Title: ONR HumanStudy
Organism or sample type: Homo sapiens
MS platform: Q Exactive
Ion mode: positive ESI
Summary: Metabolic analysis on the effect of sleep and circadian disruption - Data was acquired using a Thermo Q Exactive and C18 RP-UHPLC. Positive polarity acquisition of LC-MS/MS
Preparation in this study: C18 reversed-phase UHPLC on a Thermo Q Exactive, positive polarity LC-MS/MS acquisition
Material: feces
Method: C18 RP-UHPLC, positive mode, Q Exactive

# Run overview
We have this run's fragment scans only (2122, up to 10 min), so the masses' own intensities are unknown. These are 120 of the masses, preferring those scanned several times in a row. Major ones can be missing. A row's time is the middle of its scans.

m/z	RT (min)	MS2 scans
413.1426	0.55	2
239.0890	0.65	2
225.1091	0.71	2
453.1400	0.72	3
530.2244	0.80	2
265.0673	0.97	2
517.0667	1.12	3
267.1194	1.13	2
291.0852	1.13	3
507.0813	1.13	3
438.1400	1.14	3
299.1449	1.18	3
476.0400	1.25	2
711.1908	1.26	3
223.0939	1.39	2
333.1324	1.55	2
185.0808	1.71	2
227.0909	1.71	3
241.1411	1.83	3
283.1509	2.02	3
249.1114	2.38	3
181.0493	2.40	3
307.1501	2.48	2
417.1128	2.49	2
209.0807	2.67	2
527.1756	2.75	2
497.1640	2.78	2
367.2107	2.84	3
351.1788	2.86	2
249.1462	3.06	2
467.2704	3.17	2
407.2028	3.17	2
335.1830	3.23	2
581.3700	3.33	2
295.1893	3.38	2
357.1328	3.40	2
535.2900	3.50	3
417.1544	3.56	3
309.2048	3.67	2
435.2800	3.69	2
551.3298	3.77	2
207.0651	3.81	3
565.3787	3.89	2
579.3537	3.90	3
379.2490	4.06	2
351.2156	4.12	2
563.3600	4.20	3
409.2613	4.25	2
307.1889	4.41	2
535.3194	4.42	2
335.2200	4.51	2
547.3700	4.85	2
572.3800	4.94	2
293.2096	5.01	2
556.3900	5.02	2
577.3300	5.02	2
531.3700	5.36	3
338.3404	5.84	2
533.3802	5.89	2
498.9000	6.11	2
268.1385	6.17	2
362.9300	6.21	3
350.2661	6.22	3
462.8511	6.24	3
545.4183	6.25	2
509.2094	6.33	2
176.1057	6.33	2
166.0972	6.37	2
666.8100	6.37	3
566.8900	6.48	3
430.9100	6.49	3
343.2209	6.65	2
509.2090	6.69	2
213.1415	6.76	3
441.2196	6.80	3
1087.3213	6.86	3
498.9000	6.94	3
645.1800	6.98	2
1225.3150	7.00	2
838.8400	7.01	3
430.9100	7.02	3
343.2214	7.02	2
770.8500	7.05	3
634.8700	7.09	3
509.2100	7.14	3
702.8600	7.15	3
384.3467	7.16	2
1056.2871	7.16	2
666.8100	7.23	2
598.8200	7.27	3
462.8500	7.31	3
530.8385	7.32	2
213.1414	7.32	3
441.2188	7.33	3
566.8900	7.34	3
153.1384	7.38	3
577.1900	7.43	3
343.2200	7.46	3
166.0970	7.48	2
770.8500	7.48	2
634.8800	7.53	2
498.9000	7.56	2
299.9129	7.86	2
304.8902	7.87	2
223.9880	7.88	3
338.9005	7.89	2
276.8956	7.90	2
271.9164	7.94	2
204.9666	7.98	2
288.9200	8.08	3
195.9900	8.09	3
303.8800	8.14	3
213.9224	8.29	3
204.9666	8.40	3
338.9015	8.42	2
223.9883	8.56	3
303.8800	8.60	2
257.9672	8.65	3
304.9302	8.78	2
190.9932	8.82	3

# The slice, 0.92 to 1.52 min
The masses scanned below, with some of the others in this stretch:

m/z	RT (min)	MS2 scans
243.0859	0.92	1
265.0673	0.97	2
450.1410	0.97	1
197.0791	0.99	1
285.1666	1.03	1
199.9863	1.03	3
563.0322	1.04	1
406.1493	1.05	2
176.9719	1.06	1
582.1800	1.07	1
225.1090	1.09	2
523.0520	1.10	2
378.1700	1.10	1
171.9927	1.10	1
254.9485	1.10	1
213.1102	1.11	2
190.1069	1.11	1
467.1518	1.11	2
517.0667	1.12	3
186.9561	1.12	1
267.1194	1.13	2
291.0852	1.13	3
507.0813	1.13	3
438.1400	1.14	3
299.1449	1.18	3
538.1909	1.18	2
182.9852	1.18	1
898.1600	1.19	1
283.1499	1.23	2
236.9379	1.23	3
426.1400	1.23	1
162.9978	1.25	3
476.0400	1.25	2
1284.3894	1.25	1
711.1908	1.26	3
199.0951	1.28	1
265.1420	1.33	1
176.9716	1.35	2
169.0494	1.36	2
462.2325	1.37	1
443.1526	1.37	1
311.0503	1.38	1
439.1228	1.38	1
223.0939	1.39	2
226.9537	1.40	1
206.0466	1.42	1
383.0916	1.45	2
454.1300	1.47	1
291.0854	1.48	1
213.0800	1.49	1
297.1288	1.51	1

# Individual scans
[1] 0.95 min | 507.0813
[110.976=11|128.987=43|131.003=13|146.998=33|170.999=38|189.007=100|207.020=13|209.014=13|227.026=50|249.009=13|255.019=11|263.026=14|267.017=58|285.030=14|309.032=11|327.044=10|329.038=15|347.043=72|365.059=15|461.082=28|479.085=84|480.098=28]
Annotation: Likely metal adduct ion.

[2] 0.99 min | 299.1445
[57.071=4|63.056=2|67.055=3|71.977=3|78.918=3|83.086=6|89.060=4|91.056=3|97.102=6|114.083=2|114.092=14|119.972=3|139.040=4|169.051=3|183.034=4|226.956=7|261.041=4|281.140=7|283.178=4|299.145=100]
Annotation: Fragments with one fitting formula: 114.092 C6H12NO+, 97.102 C7H13+, 89.060 C4H9O2+, 83.086 C6H11+, 67.055 C5H7+, 57.071 C4H9+. Possible markers: 89.060 (polyethylene glycol unit).

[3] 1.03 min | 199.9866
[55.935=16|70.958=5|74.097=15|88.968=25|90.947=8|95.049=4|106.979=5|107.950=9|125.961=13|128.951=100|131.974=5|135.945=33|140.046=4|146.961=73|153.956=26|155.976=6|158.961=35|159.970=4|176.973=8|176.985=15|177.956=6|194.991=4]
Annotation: Likely inorganic or metal-containing ion.

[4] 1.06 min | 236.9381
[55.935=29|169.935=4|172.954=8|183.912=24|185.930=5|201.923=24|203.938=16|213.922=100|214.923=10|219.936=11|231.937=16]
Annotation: Likely inorganic or metal-containing ion.

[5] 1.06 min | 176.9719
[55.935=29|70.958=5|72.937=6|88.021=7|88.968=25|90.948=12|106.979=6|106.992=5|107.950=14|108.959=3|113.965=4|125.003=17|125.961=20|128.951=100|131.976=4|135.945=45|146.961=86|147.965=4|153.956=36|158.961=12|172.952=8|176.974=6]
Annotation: Likely inorganic or metal-containing ion.

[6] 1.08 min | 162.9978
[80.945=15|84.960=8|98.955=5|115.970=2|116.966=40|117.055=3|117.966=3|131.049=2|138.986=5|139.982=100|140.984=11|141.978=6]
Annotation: Likely inorganic or metal-containing ion.

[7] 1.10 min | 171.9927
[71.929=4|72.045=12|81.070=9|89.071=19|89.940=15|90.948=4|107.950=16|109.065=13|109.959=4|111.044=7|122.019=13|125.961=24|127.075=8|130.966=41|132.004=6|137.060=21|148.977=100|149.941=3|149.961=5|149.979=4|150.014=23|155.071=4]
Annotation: Reads as iron adduct ion (FeC4H8N2O2+). This scan alone may not settle the call.

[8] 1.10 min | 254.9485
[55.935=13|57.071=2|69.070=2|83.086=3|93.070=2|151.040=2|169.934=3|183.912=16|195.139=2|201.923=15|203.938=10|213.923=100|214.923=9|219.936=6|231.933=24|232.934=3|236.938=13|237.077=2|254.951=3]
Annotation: Likely inorganic or metal-containing ion.

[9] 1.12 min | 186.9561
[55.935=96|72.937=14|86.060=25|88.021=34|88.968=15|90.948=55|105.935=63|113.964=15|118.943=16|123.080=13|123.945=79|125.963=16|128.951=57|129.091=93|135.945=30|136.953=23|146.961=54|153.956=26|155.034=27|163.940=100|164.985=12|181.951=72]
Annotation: Likely inorganic or metal-containing ion.

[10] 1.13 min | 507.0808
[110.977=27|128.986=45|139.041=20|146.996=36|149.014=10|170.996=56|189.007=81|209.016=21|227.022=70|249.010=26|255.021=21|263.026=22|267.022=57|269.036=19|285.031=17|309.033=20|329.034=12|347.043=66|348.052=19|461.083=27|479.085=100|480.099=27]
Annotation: Likely metal adduct ion.

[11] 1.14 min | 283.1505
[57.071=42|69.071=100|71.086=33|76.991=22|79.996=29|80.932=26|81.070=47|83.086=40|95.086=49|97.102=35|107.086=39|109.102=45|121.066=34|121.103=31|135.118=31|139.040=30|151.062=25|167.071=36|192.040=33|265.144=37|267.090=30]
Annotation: Fragments with one fitting formula: 121.066 C8H9O+, 109.102 C8H13+, 107.086 C8H11+, 97.102 C7H13+, 95.086 C7H11+, 83.086 C6H11+, 81.070 C6H9+, 71.086 C5H11+, 69.071 C5H9+, 57.071 C4H9+.

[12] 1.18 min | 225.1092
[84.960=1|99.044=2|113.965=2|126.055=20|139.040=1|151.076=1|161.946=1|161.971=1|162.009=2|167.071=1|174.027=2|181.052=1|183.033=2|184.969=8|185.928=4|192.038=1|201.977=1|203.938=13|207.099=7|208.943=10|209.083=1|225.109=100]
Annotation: Ion formula probably C10H18NaO4+. This scan alone may not settle the call.

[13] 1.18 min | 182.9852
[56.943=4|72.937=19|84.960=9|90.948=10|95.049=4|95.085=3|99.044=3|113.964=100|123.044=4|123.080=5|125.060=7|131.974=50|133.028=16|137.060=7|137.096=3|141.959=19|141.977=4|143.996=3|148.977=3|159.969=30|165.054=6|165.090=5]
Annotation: Likely inorganic or metal-containing ion.

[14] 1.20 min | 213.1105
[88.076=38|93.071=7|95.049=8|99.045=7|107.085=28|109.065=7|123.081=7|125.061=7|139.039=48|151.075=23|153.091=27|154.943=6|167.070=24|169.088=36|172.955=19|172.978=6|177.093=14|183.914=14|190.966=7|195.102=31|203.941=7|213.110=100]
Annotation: Fragments with one fitting formula: 107.085 C8H11+, 88.076 C4H10NO+.

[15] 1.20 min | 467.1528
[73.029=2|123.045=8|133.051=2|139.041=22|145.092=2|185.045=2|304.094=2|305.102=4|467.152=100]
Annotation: Composition C20H28NaO11+; not identified further. This ion alone may not settle the call.

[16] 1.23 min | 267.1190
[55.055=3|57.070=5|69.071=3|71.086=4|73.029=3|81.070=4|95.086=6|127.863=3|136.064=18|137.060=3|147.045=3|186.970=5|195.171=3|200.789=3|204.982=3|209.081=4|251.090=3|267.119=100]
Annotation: Ion formula probably C12H20NaO5+. This scan alone may not settle the call.

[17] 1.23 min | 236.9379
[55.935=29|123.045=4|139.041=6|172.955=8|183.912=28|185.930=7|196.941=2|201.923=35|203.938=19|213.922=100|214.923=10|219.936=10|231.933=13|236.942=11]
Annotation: Likely inorganic or metal-containing ion.

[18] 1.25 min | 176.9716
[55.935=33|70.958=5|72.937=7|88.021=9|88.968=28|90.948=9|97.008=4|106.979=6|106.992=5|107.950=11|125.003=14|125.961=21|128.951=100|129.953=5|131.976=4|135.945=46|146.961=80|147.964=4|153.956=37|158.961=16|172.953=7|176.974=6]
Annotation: Likely inorganic or metal-containing ion.

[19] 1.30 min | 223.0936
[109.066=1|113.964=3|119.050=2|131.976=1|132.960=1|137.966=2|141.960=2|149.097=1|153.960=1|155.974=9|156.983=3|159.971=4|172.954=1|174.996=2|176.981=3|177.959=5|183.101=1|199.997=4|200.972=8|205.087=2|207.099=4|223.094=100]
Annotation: Ion formula probably C10H16NaO4+. This scan alone may not settle the call.

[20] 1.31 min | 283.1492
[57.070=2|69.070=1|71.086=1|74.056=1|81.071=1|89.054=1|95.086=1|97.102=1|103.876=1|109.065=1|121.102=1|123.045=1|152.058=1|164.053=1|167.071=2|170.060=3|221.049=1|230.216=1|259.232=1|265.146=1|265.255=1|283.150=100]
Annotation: Fragments with one fitting formula: 123.045 C7H7O2+, 121.102 C9H13+, 97.102 C7H13+, 95.086 C7H11+, 81.071 C6H9+, 71.086 C5H11+, 69.070 C5H9+, 57.070 C4H9+.

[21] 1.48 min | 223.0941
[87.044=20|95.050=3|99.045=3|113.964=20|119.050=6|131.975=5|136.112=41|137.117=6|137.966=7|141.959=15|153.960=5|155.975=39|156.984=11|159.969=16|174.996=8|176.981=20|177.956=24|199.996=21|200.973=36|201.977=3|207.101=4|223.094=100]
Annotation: Likely formula C10H16O4 ([M+Na]+, ion C10H16NaO4+). Much of the strong signal is not assigned to this ion.

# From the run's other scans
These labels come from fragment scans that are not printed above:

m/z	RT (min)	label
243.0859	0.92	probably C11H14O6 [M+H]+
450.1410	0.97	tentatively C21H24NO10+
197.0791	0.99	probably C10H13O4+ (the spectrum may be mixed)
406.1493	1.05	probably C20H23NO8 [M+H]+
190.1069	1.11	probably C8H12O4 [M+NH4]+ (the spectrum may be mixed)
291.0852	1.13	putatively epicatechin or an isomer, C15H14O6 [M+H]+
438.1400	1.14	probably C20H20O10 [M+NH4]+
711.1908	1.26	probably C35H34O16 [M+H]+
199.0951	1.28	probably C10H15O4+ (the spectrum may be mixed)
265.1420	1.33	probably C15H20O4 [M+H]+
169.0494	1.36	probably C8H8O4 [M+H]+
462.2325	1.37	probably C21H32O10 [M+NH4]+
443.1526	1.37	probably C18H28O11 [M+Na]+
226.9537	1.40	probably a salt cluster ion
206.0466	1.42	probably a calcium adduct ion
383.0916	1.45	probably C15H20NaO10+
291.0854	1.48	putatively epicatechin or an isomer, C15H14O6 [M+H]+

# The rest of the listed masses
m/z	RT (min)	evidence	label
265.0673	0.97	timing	probably [M+Na]+ of the molecule that gives 243.0859 (C11H14O6)
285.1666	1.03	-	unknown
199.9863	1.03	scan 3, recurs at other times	probably an inorganic or metal-containing ion (perhaps background, or a peak's tail)
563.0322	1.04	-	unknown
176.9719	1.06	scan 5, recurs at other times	probably an inorganic or metal-containing ion (perhaps background, or a peak's tail)
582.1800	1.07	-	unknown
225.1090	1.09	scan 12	tentatively C10H18NaO4+
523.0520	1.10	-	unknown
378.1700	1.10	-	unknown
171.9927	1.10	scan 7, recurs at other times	probably an iron adduct ion (perhaps background, or a peak's tail)
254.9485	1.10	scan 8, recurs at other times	probably an inorganic or metal-containing ion (perhaps background, or a peak's tail)
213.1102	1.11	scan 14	unknown
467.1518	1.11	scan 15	probably C20H28NaO11+
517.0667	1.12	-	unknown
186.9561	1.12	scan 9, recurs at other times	probably an inorganic or metal-containing ion (perhaps background, or a peak's tail)
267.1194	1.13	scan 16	tentatively C12H20NaO5+
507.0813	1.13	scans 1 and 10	probably a metal adduct ion
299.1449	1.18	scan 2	unknown
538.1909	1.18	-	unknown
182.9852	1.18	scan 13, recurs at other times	probably an inorganic or metal-containing ion (perhaps background, or a peak's tail)
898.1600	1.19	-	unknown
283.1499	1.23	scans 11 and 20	unknown
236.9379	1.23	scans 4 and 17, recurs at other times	probably an inorganic or metal-containing ion (perhaps background, or a peak's tail)
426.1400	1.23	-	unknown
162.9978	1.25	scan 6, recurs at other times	probably an inorganic or metal-containing ion (perhaps background, or a peak's tail)
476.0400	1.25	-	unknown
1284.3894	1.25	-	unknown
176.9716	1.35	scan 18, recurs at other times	probably an inorganic or metal-containing ion (perhaps background, or a peak's tail)
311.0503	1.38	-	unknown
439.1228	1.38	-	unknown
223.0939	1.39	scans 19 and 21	probably C10H16O4 [M+Na]+ (the spectrum may be mixed)
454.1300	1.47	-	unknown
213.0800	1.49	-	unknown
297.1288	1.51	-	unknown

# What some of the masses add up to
- At 0.92 min, 2 masses probably come from one molecule, C11H14O6: 243.0859 [M+H]+ and 265.0673 [M+Na]+.